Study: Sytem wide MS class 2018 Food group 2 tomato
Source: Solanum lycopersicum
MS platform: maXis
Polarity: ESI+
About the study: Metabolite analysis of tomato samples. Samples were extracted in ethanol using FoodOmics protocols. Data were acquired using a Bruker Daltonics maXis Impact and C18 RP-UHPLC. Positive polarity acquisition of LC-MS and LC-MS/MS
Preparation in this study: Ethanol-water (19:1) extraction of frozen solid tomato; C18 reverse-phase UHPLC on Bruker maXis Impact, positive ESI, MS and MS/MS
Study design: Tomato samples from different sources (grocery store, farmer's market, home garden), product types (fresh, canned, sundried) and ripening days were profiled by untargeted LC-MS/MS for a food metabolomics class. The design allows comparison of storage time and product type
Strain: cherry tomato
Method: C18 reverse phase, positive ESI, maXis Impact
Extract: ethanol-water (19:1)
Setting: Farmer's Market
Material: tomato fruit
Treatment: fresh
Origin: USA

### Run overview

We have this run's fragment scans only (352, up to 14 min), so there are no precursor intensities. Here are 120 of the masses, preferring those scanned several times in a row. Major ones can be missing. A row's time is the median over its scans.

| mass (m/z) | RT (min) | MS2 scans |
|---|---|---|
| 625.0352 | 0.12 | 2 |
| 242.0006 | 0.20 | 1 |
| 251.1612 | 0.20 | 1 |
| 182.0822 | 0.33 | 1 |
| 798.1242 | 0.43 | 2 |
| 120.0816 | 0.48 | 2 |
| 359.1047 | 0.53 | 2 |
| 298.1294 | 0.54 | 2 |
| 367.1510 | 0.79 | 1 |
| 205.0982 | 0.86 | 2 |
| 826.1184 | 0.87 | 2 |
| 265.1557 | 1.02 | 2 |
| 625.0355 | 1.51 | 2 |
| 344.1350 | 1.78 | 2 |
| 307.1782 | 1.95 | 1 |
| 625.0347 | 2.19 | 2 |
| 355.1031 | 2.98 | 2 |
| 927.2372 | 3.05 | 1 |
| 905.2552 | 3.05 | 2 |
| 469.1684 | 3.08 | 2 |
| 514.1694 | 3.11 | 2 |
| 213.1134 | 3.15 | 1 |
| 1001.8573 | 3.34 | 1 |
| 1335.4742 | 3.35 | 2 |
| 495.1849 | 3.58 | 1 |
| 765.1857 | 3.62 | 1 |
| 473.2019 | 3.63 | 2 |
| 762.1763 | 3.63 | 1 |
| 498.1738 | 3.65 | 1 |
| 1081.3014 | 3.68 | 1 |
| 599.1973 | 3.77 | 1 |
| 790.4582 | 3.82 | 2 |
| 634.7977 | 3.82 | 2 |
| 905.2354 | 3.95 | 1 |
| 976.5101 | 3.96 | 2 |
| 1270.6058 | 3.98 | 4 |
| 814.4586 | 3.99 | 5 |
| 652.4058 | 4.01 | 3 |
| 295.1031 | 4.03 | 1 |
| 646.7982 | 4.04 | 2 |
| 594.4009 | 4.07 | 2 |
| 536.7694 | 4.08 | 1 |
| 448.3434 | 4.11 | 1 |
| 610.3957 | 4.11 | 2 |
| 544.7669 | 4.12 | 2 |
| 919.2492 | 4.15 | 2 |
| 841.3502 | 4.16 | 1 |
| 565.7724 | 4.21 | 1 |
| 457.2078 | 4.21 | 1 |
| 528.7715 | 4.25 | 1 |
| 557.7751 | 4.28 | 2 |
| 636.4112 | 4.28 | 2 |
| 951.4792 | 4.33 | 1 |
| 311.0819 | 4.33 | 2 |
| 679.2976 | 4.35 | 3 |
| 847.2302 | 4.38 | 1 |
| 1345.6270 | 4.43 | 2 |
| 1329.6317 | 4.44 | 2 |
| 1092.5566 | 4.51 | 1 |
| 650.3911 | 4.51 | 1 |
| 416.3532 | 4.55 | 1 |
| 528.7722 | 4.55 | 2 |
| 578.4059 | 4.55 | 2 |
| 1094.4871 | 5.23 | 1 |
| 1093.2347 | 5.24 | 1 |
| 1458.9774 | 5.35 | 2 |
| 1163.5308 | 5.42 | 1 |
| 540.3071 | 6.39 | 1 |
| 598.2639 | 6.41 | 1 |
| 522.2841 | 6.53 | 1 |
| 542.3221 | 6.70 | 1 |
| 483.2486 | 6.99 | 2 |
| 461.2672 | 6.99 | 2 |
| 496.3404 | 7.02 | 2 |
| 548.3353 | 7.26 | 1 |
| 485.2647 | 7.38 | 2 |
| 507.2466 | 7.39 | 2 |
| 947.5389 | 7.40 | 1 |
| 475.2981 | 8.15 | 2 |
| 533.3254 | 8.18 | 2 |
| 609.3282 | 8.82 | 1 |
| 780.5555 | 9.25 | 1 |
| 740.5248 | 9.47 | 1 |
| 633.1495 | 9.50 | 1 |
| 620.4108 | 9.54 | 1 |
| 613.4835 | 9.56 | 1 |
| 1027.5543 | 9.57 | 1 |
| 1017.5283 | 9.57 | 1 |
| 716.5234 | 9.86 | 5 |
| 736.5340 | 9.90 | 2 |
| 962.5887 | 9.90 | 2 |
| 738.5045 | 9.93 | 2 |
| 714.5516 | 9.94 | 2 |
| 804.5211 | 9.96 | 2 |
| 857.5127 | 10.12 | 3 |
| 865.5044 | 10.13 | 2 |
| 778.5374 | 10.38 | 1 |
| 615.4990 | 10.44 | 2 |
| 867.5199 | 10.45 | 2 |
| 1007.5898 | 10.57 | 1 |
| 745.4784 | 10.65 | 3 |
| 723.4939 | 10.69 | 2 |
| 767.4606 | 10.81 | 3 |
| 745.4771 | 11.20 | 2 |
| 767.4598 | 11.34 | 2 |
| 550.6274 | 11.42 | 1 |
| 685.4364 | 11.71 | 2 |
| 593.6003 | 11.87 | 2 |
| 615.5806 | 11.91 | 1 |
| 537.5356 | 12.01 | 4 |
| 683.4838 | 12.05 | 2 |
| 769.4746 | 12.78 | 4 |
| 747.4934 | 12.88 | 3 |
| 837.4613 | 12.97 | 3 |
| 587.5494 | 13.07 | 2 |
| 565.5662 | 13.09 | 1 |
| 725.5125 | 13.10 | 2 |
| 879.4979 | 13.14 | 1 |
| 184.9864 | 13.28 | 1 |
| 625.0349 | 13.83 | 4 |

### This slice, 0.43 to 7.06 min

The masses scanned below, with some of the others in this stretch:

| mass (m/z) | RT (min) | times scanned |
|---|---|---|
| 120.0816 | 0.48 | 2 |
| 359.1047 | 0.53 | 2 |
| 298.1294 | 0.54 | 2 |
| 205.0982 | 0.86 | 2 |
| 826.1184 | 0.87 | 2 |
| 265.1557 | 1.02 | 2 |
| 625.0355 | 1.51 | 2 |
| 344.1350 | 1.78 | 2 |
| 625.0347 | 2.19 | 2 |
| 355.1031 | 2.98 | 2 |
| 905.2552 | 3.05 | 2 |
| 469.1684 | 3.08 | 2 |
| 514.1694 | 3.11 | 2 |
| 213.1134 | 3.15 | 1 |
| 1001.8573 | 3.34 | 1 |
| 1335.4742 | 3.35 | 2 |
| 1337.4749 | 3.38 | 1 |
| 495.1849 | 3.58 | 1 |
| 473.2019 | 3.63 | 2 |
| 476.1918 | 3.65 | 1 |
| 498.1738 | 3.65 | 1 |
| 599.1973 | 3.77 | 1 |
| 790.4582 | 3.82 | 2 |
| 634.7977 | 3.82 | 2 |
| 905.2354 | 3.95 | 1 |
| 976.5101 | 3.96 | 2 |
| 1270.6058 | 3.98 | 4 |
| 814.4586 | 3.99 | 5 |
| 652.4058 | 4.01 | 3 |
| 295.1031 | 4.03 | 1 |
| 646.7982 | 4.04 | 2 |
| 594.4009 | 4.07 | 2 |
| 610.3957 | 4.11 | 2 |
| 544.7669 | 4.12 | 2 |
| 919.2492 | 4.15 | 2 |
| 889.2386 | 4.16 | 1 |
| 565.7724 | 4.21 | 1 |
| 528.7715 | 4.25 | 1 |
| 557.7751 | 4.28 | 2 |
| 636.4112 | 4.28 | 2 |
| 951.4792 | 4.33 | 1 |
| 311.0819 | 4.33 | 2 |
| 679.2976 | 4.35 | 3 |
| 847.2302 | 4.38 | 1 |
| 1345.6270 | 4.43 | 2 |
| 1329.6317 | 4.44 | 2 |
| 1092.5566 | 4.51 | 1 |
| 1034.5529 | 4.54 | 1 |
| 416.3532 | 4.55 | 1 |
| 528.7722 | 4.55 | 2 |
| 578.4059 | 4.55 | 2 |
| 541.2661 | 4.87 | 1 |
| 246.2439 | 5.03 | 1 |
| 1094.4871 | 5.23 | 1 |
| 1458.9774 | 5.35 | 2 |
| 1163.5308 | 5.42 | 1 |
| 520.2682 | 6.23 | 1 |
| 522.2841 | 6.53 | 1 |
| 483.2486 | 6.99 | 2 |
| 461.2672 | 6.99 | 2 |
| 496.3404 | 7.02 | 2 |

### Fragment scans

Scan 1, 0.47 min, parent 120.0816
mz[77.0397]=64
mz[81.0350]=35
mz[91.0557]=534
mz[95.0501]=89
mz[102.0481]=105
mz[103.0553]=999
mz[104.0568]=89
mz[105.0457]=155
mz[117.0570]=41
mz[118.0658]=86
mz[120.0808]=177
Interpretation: Composition C8H10N+; not identified further. Possibly formed in the source.
Peaks:
  120.0808 C8H10N+ precursor
  103.0553 C8H7+ loss of NH3
  91.0557 C7H7+ loss of CH3N
  77.0397 C6H5+ loss of C2H5N

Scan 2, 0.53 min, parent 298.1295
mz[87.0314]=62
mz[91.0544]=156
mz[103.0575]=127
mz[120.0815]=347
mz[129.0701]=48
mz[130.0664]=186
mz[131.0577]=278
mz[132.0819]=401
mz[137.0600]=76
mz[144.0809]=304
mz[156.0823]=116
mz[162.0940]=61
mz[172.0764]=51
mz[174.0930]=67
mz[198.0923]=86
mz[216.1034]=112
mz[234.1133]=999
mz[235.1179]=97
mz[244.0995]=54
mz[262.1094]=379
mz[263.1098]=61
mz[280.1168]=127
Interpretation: Ion C14H20NO6+, likely [M+H]+ of C14H19NO6; structure open. Likely class: Carboxylic acids and derivatives.
Structure candidates for C14H19NO6 [M+H]+, most likely first:
  O=C(O)C(Cc1ccccc1)NCC1(O)OCC(O)C1O: 0.28
  O=CC(NC(Cc1ccccc1)C(=O)O)C(O)C(O)CO (in silico): 0.05
  O=C(O)C(Cc1ccccc1)N=CC(O)C(O)C(O)CO (in silico): 0.03
  other: 0.64
Peaks:
  262.1094 C14H16NO4+ loss of 2 H2O
  234.1133 C13H16NO3+ loss of CH2O2 + H2O
  216.1034 C13H14NO2+
  198.0923 C13H12NO+
  174.0930 C11H12NO+
  172.0764 C11H10NO+
  156.0823 C11H10N+
  144.0809 C10H10N+
  137.0600 C8H9O2+
  132.0819 C9H10N+
  130.0664 C9H8N+
  129.0701 C10H9+
  120.0815 C8H10N+
  91.0544 C7H7+

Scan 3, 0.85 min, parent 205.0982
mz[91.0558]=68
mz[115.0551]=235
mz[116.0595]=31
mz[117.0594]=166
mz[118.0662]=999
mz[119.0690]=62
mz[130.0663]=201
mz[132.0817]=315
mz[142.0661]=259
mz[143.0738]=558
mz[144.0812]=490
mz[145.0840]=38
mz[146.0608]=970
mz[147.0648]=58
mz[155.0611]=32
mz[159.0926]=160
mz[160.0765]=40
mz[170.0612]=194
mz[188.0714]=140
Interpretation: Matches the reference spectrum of Tryptophan. Formula C11H12N2O2, ion [M+H]+, structure NC(Cc1c[nH]c2ccccc12)C(=O)O. Belongs to Indoles and derivatives.
Peaks:
  188.0714 C11H10NO2+ loss of NH3
  170.0612 C11H8NO+ loss of H2O + NH3
  159.0926 C10H11N2+ tryptophan immonium
  146.0608 C9H8NO+ loss of C2H5NO
  144.0812 C10H10N+ loss of CH3NO2
  143.0738 C10H9N+•
  142.0661 C10H8N+ loss of CH5NO2
  132.0817 C9H10N+ (piece *Cc1c[nH]c2ccccc12)
  130.0663 C9H8N+ indolylmethyl (quinolinium)
  118.0662 C8H8N+ (piece *c1c[nH]c2ccccc12)
  115.0551 C9H7+ loss of C2H6N2O2

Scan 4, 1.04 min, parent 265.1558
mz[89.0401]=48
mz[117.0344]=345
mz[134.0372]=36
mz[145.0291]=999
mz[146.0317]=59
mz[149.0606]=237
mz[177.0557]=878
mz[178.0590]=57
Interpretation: [M+H]+, C14H20N2O3, COc1cc(C=CC(=O)NCCCCN)ccc1O, Feruloylputrescine [level 2]. (Phenylpropanoids and polyketides / Cinnamic acids and derivatives).
Peaks:
  177.0557 C10H9O3+ feruloyl acylium
  149.0606 C9H9O2+ (piece *C=Cc1ccc(O)c(OC)c1)
  145.0291 C9H5O2+
  117.0344 C8H5O+
  89.0401 C7H5+

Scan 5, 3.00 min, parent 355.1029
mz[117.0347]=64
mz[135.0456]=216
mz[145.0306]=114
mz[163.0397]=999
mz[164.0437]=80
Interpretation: Level 2: Chlorogenic Acid | C16H18O9 | [M+H]+ | O=C(C=Cc1ccc(O)c(O)c1)OC1CC(O)(C(=O)O)CC(O)C1O The isomer Cryptochlorogenic acid (O=C(C=Cc1ccc(O)c(O)c1)OC1C(O)CC(O)(C(=O)O)CC1O) fits about as well. Belongs to Organic oxygen compounds / Organooxygen compounds.
Peaks:
  163.0397 C9H7O3+
  135.0456 C8H7O2+
  117.0347 C8H5O+

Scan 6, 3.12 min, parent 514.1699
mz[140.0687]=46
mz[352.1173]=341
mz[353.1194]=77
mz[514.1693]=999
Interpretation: Ion C24H29NNaO10+, likely [M+Na]+ of C24H29NO10; structure open. Another ion of the same compound would help confirm this.
Peaks:
  514.1693 C24H29NNaO10+ precursor
  352.1173 C18H19NNaO5+
  140.0687 C5H11NNaO2+

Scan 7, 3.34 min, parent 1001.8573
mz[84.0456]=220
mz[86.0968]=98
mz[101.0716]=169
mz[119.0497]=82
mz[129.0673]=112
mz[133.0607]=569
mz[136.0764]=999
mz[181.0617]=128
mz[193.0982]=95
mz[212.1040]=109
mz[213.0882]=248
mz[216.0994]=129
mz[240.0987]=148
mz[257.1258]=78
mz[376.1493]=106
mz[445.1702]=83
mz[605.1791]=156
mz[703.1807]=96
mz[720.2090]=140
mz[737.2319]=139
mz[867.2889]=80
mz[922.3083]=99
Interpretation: Small ions: 136.0764 C8H10NO+, 101.0716 C4H9N2O+, 86.0968 C5H12N+. No formula scored well. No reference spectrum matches.

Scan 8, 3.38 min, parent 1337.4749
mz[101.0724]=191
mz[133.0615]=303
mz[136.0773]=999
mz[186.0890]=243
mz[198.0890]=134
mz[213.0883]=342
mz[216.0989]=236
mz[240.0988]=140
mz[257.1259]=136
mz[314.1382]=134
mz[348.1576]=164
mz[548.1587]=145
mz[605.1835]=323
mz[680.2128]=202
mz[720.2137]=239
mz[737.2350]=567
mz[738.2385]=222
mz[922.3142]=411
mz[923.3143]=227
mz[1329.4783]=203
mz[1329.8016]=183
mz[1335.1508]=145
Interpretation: No formula scored well. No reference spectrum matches.

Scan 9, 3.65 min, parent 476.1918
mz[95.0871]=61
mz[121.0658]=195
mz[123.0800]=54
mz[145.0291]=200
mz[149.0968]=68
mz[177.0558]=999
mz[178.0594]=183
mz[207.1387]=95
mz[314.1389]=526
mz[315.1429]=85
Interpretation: Composition C24H30NO9+; not identified further. Likely class: Organooxygen compounds.
Peaks:
  314.1389 C15H22O7+•
  207.1387 C13H19O2+
  177.0558 C10H9O3+
  149.0968 C10H13O+
  145.0291 C9H5O2+
  121.0658 C8H9O+

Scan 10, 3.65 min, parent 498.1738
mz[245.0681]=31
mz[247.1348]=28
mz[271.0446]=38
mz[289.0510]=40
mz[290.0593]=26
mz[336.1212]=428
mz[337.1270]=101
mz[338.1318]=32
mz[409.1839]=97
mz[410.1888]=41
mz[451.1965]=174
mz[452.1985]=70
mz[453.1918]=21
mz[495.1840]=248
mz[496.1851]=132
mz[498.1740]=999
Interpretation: [M+Na]+ of C24H29NO9; a weak lead is N-feruloyl tyramine-4-O-glucoside, COc1cc(C=CC(=O)NCCc2ccc(OC3OC(CO)C(O)C(O)C3O)cc2)ccc1O or something close to it.

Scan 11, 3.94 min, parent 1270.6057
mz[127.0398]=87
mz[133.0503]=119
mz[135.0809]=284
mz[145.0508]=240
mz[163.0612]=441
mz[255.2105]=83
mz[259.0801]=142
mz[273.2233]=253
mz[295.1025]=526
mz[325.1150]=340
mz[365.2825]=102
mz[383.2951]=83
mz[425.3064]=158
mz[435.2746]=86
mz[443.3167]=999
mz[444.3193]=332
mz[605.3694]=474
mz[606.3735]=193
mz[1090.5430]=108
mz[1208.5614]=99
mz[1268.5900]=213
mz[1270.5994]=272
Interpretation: Composition C58H96NO29+; not identified further. Likely class: Steroids and steroid derivatives.
Peaks:
  1270.5994 C58H96NO29+ precursor
  443.3167 C28H43O4+
  425.3064 C28H41O3+
  383.2951 C26H39O2+
  325.1150 C12H21O10+
  273.2233 C19H29O+
  163.0612 C6H11O5+
  145.0508 C6H9O4+
  135.0809 C9H11O+
  133.0503 C5H9O4+
  127.0398 C6H7O3+

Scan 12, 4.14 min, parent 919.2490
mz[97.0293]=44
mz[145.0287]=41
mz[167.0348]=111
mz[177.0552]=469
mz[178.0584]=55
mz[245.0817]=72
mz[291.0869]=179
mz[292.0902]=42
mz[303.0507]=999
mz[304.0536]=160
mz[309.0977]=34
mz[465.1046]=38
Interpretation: Composition C42H47O23+; not identified further. Likely class: Flavonoids.
Peaks:
  303.0507 C15H11O7+
  291.0869 C15H15O6+
  245.0817 C14H13O4+
  177.0552 C10H9O3+
  167.0348 C8H7O4+
  145.0287 C9H5O2+
  97.0293 C5H5O2+

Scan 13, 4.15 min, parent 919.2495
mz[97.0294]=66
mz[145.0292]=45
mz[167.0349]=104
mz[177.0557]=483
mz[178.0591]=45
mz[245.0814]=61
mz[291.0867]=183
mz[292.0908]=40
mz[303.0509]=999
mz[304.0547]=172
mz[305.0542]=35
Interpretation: Composition C42H47O23+; not identified further. Likely class: Flavonoids.
Peaks:
  303.0509 C15H11O7+
  245.0814 C14H13O4+
  177.0557 C10H9O3+
  167.0349 C8H7O4+
  145.0292 C9H5O2+
  97.0294 C5H5O2+

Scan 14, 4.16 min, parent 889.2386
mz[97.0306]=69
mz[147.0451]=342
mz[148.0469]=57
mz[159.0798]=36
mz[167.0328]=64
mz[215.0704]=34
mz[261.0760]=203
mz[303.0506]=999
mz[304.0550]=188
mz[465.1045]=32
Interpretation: Composition C41H45O22+; not identified further. Likely class: Flavonoids.
Peaks:
  303.0506 C15H11O7+
  147.0451 C9H7O2+

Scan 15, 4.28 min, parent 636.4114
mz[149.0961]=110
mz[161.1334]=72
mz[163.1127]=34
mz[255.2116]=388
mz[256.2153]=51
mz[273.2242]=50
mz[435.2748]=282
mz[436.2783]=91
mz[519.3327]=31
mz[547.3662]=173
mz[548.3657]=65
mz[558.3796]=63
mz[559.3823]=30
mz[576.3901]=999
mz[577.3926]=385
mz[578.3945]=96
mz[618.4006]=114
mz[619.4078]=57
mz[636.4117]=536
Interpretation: Composition C35H58NO9+; not identified further.

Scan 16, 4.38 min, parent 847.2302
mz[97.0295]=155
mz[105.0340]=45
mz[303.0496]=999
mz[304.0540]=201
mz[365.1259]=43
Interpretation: Tentative composition C39H43O21+.

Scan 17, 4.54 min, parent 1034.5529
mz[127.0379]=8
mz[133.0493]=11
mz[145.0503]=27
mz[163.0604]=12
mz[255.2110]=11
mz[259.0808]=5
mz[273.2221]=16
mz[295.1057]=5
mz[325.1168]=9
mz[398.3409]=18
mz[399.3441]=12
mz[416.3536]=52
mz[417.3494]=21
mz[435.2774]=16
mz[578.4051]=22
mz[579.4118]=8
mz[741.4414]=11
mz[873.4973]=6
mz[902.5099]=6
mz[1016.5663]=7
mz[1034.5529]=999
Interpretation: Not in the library, but it fragments like a known compound (CC1CCC2(OC1)OC1CC3C4CCC5CC(OC6OC(CO)C(OC7OC(COC8OCC(O)C(O)C8O)C(OC8OC(CO)C(O)C(O)C8O)C(O)C7O)C(O)C6O)CCC5(C)C4CCC3(C)C1C2C) offset by -0.9840 = +HN -O. So [M+H]+ of C50H83NO21. The scaffold is a hypothesis.
Peaks:
  1034.5529 C50H84NO21+ precursor
  579.4118 C30H59O10+
  416.3536 C27H46NO2+
  325.1168 C15H19NO7+•
  273.2221 C19H29O+
  163.0604 C6H11O5+
  145.0503 C6H9O4+

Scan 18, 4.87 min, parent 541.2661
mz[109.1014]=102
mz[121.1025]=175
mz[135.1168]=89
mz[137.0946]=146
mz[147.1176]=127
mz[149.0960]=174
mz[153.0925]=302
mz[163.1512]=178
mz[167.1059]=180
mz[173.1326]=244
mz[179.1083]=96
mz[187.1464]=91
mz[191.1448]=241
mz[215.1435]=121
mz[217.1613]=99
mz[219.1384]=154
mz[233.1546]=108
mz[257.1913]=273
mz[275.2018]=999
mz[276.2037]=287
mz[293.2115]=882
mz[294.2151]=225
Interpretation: Composition C27H41O11+; not identified further.
Peaks:
  275.2018 C18H27O2+
  257.1913 C18H25O+
  233.1546 C15H21O2+
  219.1384 C14H19O2+
  215.1435 C15H19O+
  191.1448 C13H19O+
  179.1083 C11H15O2+
  173.1326 C13H17+
  153.0925 C9H13O2+
  149.0960 C10H13O+
  147.1176 C11H15+
  135.1168 C10H15+
  121.1025 C9H13+
  109.1014 C8H13+

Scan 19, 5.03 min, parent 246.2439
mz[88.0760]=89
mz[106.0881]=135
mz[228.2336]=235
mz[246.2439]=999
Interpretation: Composition C14H32NO2+; not identified further. Likely class: Fatty Acyls.
Peaks:
  246.2439 C14H32NO2+ precursor
  228.2336 C14H30NO+ loss of H2O

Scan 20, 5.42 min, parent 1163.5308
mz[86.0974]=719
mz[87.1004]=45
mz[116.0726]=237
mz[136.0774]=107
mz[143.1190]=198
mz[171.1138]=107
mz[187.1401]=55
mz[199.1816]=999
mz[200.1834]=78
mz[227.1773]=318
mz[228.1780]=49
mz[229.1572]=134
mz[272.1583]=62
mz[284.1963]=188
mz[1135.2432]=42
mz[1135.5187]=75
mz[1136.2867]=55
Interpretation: Small ions: 171.1138 C8H15N2O2+, 143.1190 C7H15N2O+, 86.0974 C5H12N+. No formula scored well. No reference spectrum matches.

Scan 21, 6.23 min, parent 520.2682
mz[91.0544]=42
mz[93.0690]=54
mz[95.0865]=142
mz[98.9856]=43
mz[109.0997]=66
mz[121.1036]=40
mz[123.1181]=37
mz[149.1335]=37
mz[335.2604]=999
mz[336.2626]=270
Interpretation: Composition C24H43NO9P+; not identified further. Likely class: Glycerophospholipids.
Peaks:
  335.2604 C21H35O3+
  98.9856 H4O4P+
  95.0865 C7H11+
  91.0544 C7H7+

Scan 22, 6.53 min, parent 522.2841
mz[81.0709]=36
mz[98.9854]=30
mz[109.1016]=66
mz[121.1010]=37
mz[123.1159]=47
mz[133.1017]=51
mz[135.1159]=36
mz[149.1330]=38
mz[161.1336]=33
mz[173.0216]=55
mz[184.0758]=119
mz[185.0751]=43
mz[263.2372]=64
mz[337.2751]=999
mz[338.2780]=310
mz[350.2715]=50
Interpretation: Composition C24H45NO9P+; not identified further. Likely class: Glycerophospholipids.
Peaks:
  350.2715 C21H36NO3+
  337.2751 C21H37O3+
  173.0216 C3H10O6P+
  133.1017 C10H13+
  109.1016 C8H13+

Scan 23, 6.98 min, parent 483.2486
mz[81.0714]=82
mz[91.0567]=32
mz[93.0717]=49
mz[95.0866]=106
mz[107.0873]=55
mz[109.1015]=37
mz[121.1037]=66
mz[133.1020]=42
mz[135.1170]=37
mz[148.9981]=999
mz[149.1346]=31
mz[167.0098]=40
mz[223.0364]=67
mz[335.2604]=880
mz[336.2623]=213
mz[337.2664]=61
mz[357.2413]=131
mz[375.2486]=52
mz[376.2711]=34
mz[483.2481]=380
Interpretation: Ion C23H41NaO7P+, likely [M+Na]+ of C23H41O7P; structure open. Likely class: Glycerophospholipids.
Structure candidates for C23H41O7P [M+Na]+, most likely first:
  CCC=CCC=CCC=CCCCCCCCC(=O)OCC(O)COP(=O)(O)OCC: 0.43
  CCC=CCC=CCC=CCCCCCCCC(=O)OC(CO)COP(=O)(O)OCC (in silico): 0.03
  other: 0.54
Peaks:
  483.2481 C23H41NaO7P+ precursor
  335.2604 C21H35O3+
  223.0364 C5H13NaO6P+
  148.9981 C2H7NaO4P+
  133.1020 C10H13+
  95.0866 C7H11+
  81.0714 C6H9+

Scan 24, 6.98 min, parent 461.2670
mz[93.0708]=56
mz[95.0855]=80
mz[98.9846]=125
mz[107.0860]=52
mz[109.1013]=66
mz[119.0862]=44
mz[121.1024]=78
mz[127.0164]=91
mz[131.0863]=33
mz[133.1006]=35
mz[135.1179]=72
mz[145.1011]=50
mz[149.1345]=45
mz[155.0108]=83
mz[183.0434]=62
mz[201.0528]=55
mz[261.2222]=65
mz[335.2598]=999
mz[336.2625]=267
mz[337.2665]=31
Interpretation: Appears at about the same time as scan 23, and the two masses fit one molecule, C23H41O7P, as [M+Na]+ there and [M+H]+ here. That would make the ion C23H42O7P+.
Structure candidates for C23H41O7P [M+H]+, most likely first:
  CCC=CCC=CCC=CCCCCCCCC(=O)OCC(O)COP(=O)(O)OCC: 0.44
  CCC=CCC=CCC=CCCCCCCCC(=O)OC(CO)COP(=O)(O)OCC (in silico): 0.04
  other: 0.52
Peaks:
  335.2598 C21H35O3+
  261.2222 C18H29O+
  201.0528 C5H14O6P+
  183.0434 C5H12O5P+
  155.0108 C3H8O5P+
  145.1011 C11H13+
  135.1179 C10H15+
  127.0164 C2H8O4P+
  121.1024 C9H13+
  119.0862 C9H11+
  109.1013 C8H13+
  107.0860 C8H11+
  98.9846 H4O4P+
  95.0855 C7H11+
  93.0708 C7H9+

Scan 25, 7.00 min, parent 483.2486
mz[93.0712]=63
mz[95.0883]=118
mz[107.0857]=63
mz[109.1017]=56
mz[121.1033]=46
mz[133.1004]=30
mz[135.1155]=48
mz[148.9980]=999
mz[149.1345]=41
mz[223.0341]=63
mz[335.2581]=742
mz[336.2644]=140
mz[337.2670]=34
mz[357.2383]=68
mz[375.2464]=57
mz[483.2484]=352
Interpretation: Ion C23H41NaO7P+, likely [M+Na]+ of C23H41O7P; structure open. Likely class: Glycerophospholipids.
Structure candidates for C23H41O7P [M+Na]+, most likely first:
  CCC=CCC=CCC=CCCCCCCCC(=O)OCC(O)COP(=O)(O)OCC: 0.43
  CCC=CCC=CCC=CCCCCCCCC(=O)OC(CO)COP(=O)(O)OCC (in silico): 0.03
  other: 0.54
Peaks:
  483.2484 C23H41NaO7P+ precursor
  335.2581 C19H36NaO3+
  148.9980 C2H7NaO4P+
  109.1017 C8H13+
  107.0857 C8H11+
  93.0712 C7H9+

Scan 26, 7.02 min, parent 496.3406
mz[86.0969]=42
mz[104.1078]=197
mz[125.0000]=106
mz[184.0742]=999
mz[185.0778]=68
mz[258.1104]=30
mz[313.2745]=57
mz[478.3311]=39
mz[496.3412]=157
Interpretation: [M+H]+ of LPC 16:0, C24H50NO7P (rule-based lipid annotation).
Peaks:
  496.3412 C24H51NO7P+ precursor
  313.2745 C19H37O3+
  184.0742 C5H15NO4P+
  125.0000 C2H6O4P+
  104.1078 C5H14NO+
  86.0969 C5H12N+

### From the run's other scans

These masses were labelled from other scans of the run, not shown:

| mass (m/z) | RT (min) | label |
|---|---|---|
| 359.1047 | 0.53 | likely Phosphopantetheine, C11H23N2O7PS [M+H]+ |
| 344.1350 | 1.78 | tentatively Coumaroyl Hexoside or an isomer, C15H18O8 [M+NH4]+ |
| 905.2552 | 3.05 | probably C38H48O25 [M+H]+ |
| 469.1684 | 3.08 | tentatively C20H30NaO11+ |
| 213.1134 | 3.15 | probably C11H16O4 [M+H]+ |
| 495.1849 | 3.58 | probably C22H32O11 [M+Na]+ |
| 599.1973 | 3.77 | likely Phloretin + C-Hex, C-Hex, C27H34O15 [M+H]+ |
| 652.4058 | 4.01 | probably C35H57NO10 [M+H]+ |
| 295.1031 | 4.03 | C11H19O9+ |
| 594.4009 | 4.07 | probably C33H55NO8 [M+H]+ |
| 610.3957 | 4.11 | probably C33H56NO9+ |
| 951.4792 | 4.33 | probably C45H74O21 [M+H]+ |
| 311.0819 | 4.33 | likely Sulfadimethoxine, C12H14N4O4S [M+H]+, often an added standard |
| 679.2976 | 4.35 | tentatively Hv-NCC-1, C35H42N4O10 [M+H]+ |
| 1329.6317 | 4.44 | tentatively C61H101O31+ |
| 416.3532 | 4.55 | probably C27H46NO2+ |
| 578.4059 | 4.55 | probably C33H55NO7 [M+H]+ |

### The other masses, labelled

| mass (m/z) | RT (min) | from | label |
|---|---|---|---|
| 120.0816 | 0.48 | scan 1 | probably C8H10N+ |
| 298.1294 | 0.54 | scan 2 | probably C14H19NO6 [M+H]+ |
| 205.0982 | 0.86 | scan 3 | putatively Tryptophan, C11H12N2O2 [M+H]+ |
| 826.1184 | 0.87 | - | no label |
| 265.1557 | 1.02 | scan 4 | putatively Feruloylputrescine, C14H20N2O3 [M+H]+ |
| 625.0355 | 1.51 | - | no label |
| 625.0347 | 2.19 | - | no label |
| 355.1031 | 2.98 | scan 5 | putatively Chlorogenic Acid or an isomer, C16H18O9 [M+H]+ |
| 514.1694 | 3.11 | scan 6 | probably C24H29NO10 [M+Na]+ |
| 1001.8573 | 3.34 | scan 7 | no label |
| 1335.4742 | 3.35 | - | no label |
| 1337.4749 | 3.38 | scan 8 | no label |
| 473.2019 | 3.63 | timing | probably [M+H]+ of the molecule that gives 495.1849 (C22H32O11) |
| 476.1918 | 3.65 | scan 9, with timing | probably [M+H]+ of the molecule that gives 498.1738 (tentatively N-feruloyl tyramine-4-O-glucoside or an isomer) |
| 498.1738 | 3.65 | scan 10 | tentatively N-feruloyl tyramine-4-O-glucoside or an isomer, C24H29NO9 [M+Na]+ |
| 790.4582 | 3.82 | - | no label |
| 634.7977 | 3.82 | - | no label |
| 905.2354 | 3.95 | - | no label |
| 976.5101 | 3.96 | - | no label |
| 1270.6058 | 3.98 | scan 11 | C58H96NO29+ |
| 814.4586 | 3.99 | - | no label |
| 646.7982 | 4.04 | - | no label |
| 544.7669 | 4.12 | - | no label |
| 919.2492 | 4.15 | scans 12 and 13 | C42H47O23+ |
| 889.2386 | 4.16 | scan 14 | C41H45O22+ |
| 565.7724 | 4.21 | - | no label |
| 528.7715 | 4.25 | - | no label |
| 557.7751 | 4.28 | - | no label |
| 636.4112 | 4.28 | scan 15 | probably C35H58NO9+ |
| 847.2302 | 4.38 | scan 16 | tentatively C39H43O21+ |
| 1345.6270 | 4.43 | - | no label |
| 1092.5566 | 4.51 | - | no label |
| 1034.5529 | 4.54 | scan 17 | probably C50H83NO21 [M+H]+ |
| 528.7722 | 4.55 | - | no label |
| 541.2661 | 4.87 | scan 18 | C27H41O11+ |
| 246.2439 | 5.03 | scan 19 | C14H32NO2+ |
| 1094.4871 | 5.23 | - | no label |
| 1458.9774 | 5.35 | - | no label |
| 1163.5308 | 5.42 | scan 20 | no label |
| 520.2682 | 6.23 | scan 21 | C24H43NO9P+ |
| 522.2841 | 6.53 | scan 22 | C24H45NO9P+ |
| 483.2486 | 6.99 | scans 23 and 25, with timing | probably [M+Na]+ of the molecule that gives 461.2672 (C23H41O7P) |
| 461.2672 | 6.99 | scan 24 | probably C23H41O7P [M+H]+ |
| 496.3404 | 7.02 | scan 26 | LPC 16:0, C24H50NO7P [M+H]+ |

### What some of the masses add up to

- At 3.58 min, 2 masses probably come from one molecule, C22H32O11: 495.1849 [M+Na]+ and 473.2019 [M+H]+.
- At 3.65 min, 2 masses probably come from one molecule, tentatively N-feruloyl tyramine-4-O-glucoside or an isomer (C24H29NO9): 498.1738 [M+Na]+ and 476.1918 [M+H]+.
- At 6.99 min, 2 masses probably come from one molecule, C23H41O7P: 461.2672 [M+H]+ and 483.2486 [M+Na]+.